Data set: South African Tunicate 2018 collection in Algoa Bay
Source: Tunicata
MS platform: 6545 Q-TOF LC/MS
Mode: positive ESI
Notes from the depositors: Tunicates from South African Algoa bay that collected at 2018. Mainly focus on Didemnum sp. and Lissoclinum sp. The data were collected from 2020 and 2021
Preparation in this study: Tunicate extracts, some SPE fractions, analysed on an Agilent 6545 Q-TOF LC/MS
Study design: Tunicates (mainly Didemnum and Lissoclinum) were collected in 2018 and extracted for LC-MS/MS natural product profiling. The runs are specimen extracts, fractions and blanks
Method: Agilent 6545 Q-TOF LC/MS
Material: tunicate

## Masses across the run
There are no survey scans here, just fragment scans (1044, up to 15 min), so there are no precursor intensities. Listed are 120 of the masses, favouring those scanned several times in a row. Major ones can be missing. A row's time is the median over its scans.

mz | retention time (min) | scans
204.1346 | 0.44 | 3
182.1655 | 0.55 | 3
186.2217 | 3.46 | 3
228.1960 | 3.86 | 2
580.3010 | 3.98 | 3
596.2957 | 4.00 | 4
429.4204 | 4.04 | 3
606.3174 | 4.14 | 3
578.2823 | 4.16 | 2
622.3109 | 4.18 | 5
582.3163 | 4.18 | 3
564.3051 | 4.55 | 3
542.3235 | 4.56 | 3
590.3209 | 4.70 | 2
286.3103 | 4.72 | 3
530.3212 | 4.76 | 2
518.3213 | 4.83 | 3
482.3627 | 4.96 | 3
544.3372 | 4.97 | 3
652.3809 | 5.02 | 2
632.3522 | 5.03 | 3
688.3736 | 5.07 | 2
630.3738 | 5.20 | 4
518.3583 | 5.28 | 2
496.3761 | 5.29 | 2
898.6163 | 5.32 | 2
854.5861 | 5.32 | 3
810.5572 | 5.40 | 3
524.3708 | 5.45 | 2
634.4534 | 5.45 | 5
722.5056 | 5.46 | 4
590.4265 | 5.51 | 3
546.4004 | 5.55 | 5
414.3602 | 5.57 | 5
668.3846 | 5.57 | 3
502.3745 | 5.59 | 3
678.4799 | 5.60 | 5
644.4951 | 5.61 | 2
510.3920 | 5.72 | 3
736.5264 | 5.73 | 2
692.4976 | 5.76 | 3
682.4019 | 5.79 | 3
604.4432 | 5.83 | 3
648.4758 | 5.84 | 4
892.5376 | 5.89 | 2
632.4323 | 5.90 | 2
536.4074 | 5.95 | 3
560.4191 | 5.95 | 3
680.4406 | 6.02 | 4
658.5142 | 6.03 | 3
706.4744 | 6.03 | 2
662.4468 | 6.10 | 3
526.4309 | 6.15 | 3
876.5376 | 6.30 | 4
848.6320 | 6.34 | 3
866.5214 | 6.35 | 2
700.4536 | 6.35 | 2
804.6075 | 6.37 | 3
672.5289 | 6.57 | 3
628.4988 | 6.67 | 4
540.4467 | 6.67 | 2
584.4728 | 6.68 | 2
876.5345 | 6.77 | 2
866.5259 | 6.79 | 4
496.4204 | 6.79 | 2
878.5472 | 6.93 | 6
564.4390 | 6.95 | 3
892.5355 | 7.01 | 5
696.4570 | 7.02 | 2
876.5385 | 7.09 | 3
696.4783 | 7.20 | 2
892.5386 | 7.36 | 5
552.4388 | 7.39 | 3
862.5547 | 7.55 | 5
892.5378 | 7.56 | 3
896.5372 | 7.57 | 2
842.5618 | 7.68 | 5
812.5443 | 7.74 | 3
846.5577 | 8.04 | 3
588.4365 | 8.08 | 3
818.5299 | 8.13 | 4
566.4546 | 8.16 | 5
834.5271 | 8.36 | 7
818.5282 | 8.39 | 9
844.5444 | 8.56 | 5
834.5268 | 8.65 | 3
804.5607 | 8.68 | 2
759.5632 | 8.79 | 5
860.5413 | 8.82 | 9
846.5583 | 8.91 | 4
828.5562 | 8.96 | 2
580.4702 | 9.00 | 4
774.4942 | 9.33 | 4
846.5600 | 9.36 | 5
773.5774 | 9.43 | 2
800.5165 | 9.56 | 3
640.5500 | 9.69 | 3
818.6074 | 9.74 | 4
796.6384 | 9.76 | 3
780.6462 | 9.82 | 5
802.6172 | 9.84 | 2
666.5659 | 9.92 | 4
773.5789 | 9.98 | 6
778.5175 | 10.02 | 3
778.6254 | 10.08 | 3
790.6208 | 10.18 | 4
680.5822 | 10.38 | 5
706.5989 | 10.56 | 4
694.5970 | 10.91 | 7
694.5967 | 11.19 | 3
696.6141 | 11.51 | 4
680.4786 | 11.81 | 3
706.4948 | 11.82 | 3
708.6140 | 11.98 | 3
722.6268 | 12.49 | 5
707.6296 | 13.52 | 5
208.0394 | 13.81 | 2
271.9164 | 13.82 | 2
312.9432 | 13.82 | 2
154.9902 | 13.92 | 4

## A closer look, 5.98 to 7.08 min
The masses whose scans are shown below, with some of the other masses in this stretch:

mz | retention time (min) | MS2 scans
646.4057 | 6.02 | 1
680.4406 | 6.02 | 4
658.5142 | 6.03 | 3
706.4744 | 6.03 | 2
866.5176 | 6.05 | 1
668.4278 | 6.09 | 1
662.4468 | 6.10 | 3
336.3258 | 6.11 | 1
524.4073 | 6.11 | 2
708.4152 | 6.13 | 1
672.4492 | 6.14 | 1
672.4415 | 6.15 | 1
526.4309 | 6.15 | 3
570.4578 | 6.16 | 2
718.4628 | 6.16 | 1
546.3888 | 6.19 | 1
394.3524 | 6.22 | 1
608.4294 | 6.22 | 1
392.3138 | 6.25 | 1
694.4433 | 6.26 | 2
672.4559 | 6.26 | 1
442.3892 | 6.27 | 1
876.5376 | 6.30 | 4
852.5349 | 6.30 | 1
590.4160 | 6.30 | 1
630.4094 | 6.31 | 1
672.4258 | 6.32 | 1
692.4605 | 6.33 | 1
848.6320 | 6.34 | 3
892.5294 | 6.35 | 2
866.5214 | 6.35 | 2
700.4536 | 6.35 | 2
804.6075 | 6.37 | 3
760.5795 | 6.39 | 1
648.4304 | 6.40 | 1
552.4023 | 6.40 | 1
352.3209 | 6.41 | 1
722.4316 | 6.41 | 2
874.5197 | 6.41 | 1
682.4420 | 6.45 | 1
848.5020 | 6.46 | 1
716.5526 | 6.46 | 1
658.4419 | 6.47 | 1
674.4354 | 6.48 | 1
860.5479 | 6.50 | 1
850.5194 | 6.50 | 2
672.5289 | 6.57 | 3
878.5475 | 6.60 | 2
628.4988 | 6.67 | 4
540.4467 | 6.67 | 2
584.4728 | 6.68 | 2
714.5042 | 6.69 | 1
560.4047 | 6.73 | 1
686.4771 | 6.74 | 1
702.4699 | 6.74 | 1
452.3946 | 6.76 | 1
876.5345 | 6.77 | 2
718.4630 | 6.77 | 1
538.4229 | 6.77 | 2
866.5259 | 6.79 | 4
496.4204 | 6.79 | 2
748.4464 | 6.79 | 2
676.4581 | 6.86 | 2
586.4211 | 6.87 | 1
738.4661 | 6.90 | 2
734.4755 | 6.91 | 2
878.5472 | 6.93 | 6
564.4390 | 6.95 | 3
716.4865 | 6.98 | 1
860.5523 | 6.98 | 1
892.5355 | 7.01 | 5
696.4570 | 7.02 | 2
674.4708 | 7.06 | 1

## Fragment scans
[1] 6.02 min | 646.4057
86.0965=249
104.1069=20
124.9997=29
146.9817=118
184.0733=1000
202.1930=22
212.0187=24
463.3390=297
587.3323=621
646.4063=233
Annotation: Best ion formula, uncertain: C31H62NNaO9P+.
Fragment ions:
- 86.0965 C5H12N+
- 146.9817 C2H5NaO4P+
- 463.3390 C26H48NaO5+ (loss of C5H14NO4P)
- 587.3323 C28H53NaO9P+ (loss of C3H9N)
- 646.4063 C31H62NNaO9P+ (precursor)

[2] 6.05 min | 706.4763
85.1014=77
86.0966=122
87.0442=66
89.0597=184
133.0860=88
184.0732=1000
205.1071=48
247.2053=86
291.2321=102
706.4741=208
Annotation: Small ions: 133.0860 C6H13O3+, 89.0597 C4H9O2+, 87.0442 C4H7O2+, 86.0966 C5H12N+, 85.1014 C6H13+. Possible markers: 89.0597 (polyethylene glycol unit).

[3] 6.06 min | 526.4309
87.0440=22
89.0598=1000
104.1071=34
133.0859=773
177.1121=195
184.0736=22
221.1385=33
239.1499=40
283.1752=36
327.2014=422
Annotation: Ion C27H60NO8+, likely [M+NH4]+ of C27H56O8; structure open.
Fragment ions:
- 327.2014 C14H31O8+ (loss of C13H29N)
Structure candidates for C27H56O8 [M+NH4]+, most likely first:
- CCCCCCCCCCCCCOCCOCCOCCOCCOCCOCCOCCO 19%
- CCCCCCCCCCCC(C)OCCOCCOCCOCCOCCOCCOCCO (in silico) 10%
- not listed 71%

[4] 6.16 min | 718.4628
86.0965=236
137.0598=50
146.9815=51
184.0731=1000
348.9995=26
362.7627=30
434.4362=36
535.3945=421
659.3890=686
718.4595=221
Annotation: Best ion formula, uncertain: C35H70NNaO10P+. Class: Glycerophospholipids.
Fragment ions:
- 86.0965 C5H12N+
- 137.0598 C8H9O2+
- 146.9815 C2H5NaO4P+
- 659.3890 C32H61NaO10P+ (loss of C3H9N)
- 718.4595 C35H70NNaO10P+ (precursor)

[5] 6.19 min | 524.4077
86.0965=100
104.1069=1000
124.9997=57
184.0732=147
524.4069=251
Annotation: The ion is C27H59NO6P+. Class: Glycerophospholipids.
Fragment ions:
- 86.0965 C5H12N+
- 104.1069 C5H14NO+
- 124.9997 C2H6O4P+
- 524.4069 C27H59NO6P+ (precursor)

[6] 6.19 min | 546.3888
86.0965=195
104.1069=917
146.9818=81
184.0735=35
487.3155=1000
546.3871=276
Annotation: [M+Na]+ of C27H58NO6P; a weak lead is Edelfosine, CCCCCCCCCCCCCCCCCCOCC(COP(=O)([O-])OCC[N+](C)(C)C)OC or something close to it. Class: Glycerophospholipids.
Fragment ions:
- 86.0965 C5H12N+
- 104.1069 C5H14NO+
- 146.9818 C2H5NaO4P+
- 487.3155 C24H49NaO6P+ (loss of C3H9N)
- 546.3871 C27H58NNaO6P+ (precursor)

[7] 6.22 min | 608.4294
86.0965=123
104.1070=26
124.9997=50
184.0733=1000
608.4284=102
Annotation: Probably PC 23:0, C31H62NO8P, as [M+H]+.
Fragment ions:
- 86.0965 C5H12N+
- 124.9997 C2H6O4P+
- 608.4284 C31H63NO8P+ (precursor)

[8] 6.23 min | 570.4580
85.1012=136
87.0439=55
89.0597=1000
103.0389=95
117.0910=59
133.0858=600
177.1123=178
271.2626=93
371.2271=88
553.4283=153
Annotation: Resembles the [M+NH4]+ spectrum of Polidocanol (CCCCCCCCCCCCOCCOCCOCCOCCOCCOCCOCCOCCOCCO, m/z 600.4681); the precursor differs by -CH2O. (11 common, 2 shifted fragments) So [M+NH4]+ of C29H60O9. Treat the relationship as a lead only.
Fragment ions:
- 85.1012 C6H13+
- 87.0439 C4H7O2+
- 89.0597 C4H9O2+
- 117.0910 C6H13O2+
- 133.0858 C6H13O3+
- 177.1123 C8H17O4+
- 271.2626 C17H35O2+
- 371.2271 C16H35O9+ (loss of C13H29N)

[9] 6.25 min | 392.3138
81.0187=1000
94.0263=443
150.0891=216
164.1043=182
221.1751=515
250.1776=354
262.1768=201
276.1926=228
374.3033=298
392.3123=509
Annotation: Best ion formula, uncertain: C22H43NNaO3+.
Fragment ions:
- 94.0263 C3H5NNaO+
- 150.0891 C7H13NNaO+
- 164.1043 C8H15NNaO+
- 250.1776 C13H25NNaO2+ (loss of C9H18O)
- 262.1768 C14H25NNaO2+ (loss of C8H18O)
- 276.1926 C15H27NNaO2+ (loss of C7H16O)
- 374.3033 C22H41NNaO2+ (loss of H2O)
- 392.3123 C22H43NNaO3+ (precursor)

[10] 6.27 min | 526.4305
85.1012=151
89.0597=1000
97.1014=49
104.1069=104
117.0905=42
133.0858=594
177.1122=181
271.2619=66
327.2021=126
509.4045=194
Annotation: Ion C27H60NO8+, likely [M+NH4]+ of C27H56O8; structure open.
Fragment ions:
- 85.1012 C6H13+
- 97.1014 C7H13+
- 117.0905 C6H13O2+
- 327.2021 C14H31O8+ (loss of C13H29N)
- 509.4045 C27H57O8+ (loss of NH3)
Structure candidates for C27H56O8 [M+NH4]+, most likely first:
- CCCCCCCCCCCCCOCCOCCOCCOCCOCCOCCOCCO 19%
- CCCCCCCCCCCC(C)OCCOCCOCCOCCOCCOCCOCCO (in silico) 10%
- not listed 71%

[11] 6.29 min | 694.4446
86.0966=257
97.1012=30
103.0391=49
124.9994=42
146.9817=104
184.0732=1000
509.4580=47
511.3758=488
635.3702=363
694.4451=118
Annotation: The ion is C36H66NNaO8P+.
Fragment ions:
- 86.0966 C5H12N+
- 103.0391 C4H7O3+
- 146.9817 C2H5NaO4P+
- 509.4580 C32H61O4+ (loss of C4H5NNaO4P)
- 635.3702 C33H57NaO8P+ (loss of C3H9N)
- 694.4451 C36H66NNaO8P+ (precursor)

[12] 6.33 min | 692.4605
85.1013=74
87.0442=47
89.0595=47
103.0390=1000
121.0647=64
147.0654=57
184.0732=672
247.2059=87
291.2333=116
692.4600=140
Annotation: Small ions: 147.0654 C6H11O4+, 121.0647 C8H9O+, 103.0390 C4H7O3+, 85.1013 C6H13+.

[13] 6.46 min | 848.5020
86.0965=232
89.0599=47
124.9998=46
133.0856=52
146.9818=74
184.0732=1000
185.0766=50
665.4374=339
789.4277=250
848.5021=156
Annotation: Mass differences fit C3H9N to 789.4277. Small ions: 133.0856 C6H13O3+, 86.0965 C5H12N+.

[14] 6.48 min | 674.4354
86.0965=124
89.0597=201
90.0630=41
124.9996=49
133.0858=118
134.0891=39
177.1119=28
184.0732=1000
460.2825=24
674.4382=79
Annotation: Tentatively the lipid PS 29:1 (C35H66NO10P, [M+H-H2O]+).
Fragment ions:
- 86.0965 C5H12N+
- 124.9996 C2H6O4P+
- 674.4382 C35H65NO9P+ (precursor)

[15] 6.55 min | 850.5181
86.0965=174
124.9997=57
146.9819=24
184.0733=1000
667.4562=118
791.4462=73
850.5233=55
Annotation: Best ion formula, uncertain: C44H78NNaO11P+.
Fragment ions:
- 86.0965 C5H12N+
- 791.4462 C41H69NaO11P+ (loss of C3H9N)
- 850.5233 C44H78NNaO11P+ (precursor)

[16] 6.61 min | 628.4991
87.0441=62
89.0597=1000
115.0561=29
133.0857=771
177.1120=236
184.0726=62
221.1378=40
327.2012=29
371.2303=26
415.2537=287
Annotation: [M+NH4]+ of C32H66O10; a weak lead is CCCCCCCCCCCCCCOCCOCCOCCOCCOCCOCCOCCOCCOCCO or something close to it.
Fragment ions:
- 87.0441 C4H7O2+
- 89.0597 C4H9O2+
- 133.0857 C6H13O3+
- 177.1120 C8H17O4+
- 415.2537 C18H39O10+

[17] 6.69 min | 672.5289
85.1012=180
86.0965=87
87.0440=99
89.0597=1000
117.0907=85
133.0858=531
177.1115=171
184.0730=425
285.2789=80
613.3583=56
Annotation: Small ions: 133.0858 C6H13O3+, 117.0907 C6H13O2+, 89.0597 C4H9O2+, 87.0440 C4H7O2+, 86.0965 C5H12N+, 85.1012 C6H13+. Possible markers: 133.0858 (polyethylene glycol unit), 89.0597 (polyethylene glycol unit).

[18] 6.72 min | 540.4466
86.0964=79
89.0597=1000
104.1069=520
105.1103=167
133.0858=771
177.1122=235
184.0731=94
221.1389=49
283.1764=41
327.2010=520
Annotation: The ion is C28H62NO8+.
Fragment ions:
- 327.2010 C14H31O8+

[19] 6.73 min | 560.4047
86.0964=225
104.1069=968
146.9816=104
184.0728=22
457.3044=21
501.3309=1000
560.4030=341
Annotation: Probably LPC O-20:0, C28H60NO6P, as [M+Na]+.
Fragment ions:
- 86.0964 C5H12N+
- 104.1069 C5H14NO+
- 146.9816 C2H5NaO4P+
- 501.3309 C25H51NaO6P+ (loss of C3H9N)
- 560.4030 C28H60NNaO6P+ (precursor)

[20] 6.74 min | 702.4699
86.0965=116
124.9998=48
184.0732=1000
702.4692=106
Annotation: Best ion formula, uncertain: C37H69NO9P+.
Fragment ions:
- 86.0965 C5H12N+
- 124.9998 C2H6O4P+
- 702.4692 C37H69NO9P+ (precursor)

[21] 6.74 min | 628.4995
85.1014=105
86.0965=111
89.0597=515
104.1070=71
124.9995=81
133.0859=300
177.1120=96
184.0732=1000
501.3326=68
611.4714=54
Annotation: Small ions: 133.0859 C6H13O3+, 104.1070 C5H14NO+, 89.0597 C4H9O2+, 86.0965 C5H12N+, 85.1014 C6H13+. Possible markers: 133.0859 (polyethylene glycol unit), 89.0597 (polyethylene glycol unit).

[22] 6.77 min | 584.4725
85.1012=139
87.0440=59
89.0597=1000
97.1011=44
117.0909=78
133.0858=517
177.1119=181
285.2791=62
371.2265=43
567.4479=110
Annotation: [M+NH4]+ of C30H62O9; a weak lead is CCCCCCCCCCCCCCOCCOCCOCCOCCOCCOCCOCCOCCO or something close to it. Class: Organooxygen compounds.
Fragment ions:
- 85.1012 C6H13+
- 87.0440 C4H7O2+
- 89.0597 C4H9O2+
- 97.1011 C7H13+
- 117.0909 C6H13O2+
- 133.0858 C6H13O3+
- 177.1119 C8H17O4+
- 285.2791 C18H37O2+
- 371.2265 C16H35O9+
- 567.4479 C30H63O9+ (loss of NH3)

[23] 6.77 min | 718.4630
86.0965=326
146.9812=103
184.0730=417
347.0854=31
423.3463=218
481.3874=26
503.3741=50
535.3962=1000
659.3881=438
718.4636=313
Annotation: Best ion formula, uncertain: C35H70NNaO10P+.
Fragment ions:
- 86.0965 C5H12N+
- 146.9812 C2H5NaO4P+
- 423.3463 C26H47O4+
- 535.3962 C30H56NaO6+ (loss of C5H14NO4P)
- 659.3881 C32H61NaO10P+ (loss of C3H9N)
- 718.4636 C35H70NNaO10P+ (precursor)

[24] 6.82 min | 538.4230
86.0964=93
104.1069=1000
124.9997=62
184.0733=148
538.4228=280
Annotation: Elutes with scan 19, and together they fit one molecule, C28H60NO6P, as [M+Na]+ there and [M+H]+ here. That would make the ion C28H61NO6P+.
Fragment ions:
- 86.0964 C5H12N+
- 104.1069 C5H14NO+
- 124.9997 C2H6O4P+
- 538.4228 C28H61NO6P+ (precursor)

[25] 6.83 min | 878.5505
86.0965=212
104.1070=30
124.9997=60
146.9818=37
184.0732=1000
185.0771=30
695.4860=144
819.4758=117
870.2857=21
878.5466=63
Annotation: Mass differences fit C3H9N to 819.4758. Small ions: 86.0965 C5H12N+.

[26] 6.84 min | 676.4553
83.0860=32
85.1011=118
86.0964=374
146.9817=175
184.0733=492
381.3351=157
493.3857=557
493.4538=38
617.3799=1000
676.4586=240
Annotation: Mass differences fit C3H9N to 617.3799. Small ions: 86.0964 C5H12N+, 85.1011 C6H13+.

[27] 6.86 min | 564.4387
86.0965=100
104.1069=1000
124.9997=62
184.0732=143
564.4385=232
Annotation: Ion C30H63NO6P+, likely [M+H]+ of C30H62NO6P; structure open.
Fragment ions:
- 86.0965 C5H12N+
- 104.1069 C5H14NO+
- 124.9997 C2H6O4P+
- 564.4385 C30H63NO6P+ (precursor)

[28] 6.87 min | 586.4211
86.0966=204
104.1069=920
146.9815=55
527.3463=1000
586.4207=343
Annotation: Probably LPC O-22:1, C30H62NO6P, as [M+Na]+.
Fragment ions:
- 86.0966 C5H12N+
- 104.1069 C5H14NO+
- 146.9815 C2H5NaO4P+
- 527.3463 C27H53NaO6P+ (loss of C3H9N)
- 586.4207 C30H62NNaO6P+ (precursor)

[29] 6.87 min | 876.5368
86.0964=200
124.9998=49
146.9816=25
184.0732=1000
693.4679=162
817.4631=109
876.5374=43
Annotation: Best ion formula, uncertain: C46H80NNaO11P+. Another ion of the same compound would help confirm this.
Fragment ions:
- 86.0964 C5H12N+
- 817.4631 C43H71NaO11P+ (loss of C3H9N)
- 876.5374 C46H80NNaO11P+ (precursor)

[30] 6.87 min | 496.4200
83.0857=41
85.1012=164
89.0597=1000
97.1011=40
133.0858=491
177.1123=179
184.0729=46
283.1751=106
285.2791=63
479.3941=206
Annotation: [M+NH4]+ of C26H54O7; a weak lead is 3,6,9,12,15,18-Hexaoxadotriacontan-1-ol, CCCCCCCCCCCCCCOCCOCCOCCOCCOCCOCCO or something close to it.
Fragment ions:
- 83.0857 C6H11+
- 85.1012 C6H13+
- 97.1011 C7H13+
- 283.1751 C12H27O7+
- 479.3941 C26H55O7+ (loss of NH3)

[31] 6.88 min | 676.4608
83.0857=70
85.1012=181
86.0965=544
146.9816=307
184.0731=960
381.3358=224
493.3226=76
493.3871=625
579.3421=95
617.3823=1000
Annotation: Small ions: 86.0965 C5H12N+, 85.1012 C6H13+, 83.0857 C6H11+.

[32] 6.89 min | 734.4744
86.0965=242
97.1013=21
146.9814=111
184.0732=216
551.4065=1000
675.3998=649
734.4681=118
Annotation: Ion C39H70NNaO8P+, likely [M+Na]+ of C39H70NO8P; structure open. Class: Glycerophospholipids.
Fragment ions:
- 86.0965 C5H12N+
- 146.9814 C2H5NaO4P+
- 675.3998 C36H61NaO8P+ (loss of C3H9N)
- 734.4681 C39H70NNaO8P+ (precursor)

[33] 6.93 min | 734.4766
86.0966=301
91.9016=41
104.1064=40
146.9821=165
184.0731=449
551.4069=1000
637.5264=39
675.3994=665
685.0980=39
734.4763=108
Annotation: Ion C39H70NNaO8P+, likely [M+Na]+ of C39H70NO8P; structure open.
Fragment ions:
- 86.0966 C5H12N+
- 146.9821 C2H5NaO4P+
- 675.3994 C36H61NaO8P+ (loss of C3H9N)
- 734.4763 C39H70NNaO8P+ (precursor)

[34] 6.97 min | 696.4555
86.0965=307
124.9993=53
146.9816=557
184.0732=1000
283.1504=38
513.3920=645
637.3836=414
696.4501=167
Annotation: Best ion formula, uncertain: C36H68NNaO8P+. Another ion of the same compound would help confirm this.
Fragment ions:
- 86.0965 C5H12N+
- 146.9816 C2H5NaO4P+
- 637.3836 C33H59NaO8P+ (loss of C3H9N)
- 696.4501 C36H68NNaO8P+ (precursor)

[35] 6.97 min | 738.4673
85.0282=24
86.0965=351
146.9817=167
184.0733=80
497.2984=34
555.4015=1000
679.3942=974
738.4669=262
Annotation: Formula candidates: C38H70NNaO9P+, score 0.22. Mass differences fit C3H9N to 679.3942. Small ions: 86.0965 C5H12N+.

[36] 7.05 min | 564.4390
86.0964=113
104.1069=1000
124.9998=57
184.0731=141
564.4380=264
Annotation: Ion C30H63NO6P+, likely [M+H]+ of C30H62NO6P; structure open.
Fragment ions:
- 86.0964 C5H12N+
- 104.1069 C5H14NO+
- 124.9998 C2H6O4P+
- 564.4380 C30H63NO6P+ (precursor)

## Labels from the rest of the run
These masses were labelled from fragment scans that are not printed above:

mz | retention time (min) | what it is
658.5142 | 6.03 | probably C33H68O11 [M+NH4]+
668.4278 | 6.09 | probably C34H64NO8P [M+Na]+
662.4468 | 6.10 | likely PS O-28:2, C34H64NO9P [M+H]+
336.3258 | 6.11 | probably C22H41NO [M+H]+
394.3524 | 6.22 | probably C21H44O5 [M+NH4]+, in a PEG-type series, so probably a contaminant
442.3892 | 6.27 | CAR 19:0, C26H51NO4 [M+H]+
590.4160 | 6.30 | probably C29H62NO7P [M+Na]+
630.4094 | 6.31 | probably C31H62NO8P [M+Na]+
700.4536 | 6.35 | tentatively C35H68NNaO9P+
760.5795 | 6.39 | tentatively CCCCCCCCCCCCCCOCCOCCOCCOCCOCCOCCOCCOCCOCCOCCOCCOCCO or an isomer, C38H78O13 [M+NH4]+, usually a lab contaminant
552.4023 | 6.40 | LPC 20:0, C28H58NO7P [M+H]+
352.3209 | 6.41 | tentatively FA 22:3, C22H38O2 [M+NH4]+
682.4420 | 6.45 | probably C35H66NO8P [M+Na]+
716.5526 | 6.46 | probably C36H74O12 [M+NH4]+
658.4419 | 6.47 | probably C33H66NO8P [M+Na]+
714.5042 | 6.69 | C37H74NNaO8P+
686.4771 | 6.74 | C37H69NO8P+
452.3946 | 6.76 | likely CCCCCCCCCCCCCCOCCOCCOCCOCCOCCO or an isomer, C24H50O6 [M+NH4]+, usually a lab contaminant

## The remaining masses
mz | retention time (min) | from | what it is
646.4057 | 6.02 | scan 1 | tentatively C31H62NNaO9P+
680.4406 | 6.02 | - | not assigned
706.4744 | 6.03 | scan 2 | not assigned
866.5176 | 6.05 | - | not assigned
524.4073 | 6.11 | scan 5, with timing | probably [M+H]+ of the molecule that gives 546.3888 (tentatively Edelfosine or an isomer)
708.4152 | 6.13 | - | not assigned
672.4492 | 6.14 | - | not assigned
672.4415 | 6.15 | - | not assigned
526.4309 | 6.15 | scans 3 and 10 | probably C27H56O8 [M+NH4]+, in a PEG-type series, so probably a contaminant
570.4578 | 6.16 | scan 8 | probably C29H60O9 [M+NH4]+, in a PEG-type series, so probably a contaminant
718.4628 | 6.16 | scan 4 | tentatively C35H70NNaO10P+
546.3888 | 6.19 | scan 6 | tentatively Edelfosine or an isomer, C27H58NO6P [M+Na]+
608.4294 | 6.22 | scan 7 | likely PC 23:0, C31H62NO8P [M+H]+
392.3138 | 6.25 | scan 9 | tentatively C22H43NNaO3+
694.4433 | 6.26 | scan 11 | C36H66NNaO8P+
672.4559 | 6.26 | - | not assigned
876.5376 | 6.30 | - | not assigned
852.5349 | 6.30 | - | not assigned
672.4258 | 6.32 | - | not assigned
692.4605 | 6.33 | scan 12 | not assigned
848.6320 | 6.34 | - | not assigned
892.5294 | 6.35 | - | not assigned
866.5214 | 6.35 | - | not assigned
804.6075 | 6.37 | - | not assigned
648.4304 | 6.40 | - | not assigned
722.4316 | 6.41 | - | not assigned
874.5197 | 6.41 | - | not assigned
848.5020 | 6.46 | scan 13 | not assigned
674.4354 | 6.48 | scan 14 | tentatively PS 29:1, C35H66NO10P [M+H-H2O]+
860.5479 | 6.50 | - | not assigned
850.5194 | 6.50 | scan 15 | tentatively C44H78NNaO11P+
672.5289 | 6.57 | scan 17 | not assigned
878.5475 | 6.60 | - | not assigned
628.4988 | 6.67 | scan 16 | tentatively CCCCCCCCCCCCCCOCCOCCOCCOCCOCCOCCOCCOCCOCCO or an isomer, C32H66O10 [M+NH4]+, usually a lab contaminant
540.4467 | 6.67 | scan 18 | C28H62NO8+, in a PEG-type series, so probably a contaminant
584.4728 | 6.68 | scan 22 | tentatively CCCCCCCCCCCCCCOCCOCCOCCOCCOCCOCCOCCOCCO or an isomer, C30H62O9 [M+NH4]+, usually a lab contaminant
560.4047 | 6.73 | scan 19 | likely LPC O-20:0, C28H60NO6P [M+Na]+
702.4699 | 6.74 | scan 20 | tentatively C37H69NO9P+
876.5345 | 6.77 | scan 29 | tentatively C46H80NNaO11P+
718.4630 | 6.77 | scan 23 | tentatively C35H70NNaO10P+
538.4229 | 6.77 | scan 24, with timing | probably [M+H]+ of the molecule that gives 560.4047 (likely LPC O-20:0)
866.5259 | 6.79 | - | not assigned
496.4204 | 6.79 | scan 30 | tentatively 3,6,9,12,15,18-Hexaoxadotriacontan-1-ol or an isomer, C26H54O7 [M+NH4]+, usually a lab contaminant
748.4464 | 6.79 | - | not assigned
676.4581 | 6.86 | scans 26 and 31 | not assigned
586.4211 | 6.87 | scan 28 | likely LPC O-22:1, C30H62NO6P [M+Na]+
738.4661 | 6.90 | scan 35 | not assigned
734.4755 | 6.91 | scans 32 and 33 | probably C39H70NO8P [M+Na]+
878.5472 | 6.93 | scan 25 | not assigned
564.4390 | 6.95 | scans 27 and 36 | probably C30H62NO6P [M+H]+
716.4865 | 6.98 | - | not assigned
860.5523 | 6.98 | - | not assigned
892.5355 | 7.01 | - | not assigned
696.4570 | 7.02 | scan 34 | tentatively C36H68NNaO8P+
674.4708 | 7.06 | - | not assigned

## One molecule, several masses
- At 6.19 min, 2 masses probably come from one molecule, tentatively Edelfosine or an isomer (C27H58NO6P): 546.3888 [M+Na]+ and 524.4073 [M+H]+.
- At 6.73 min, 2 masses probably come from one molecule, likely LPC O-20:0 (C28H60NO6P): 560.4047 [M+Na]+ and 538.4229 [M+H]+.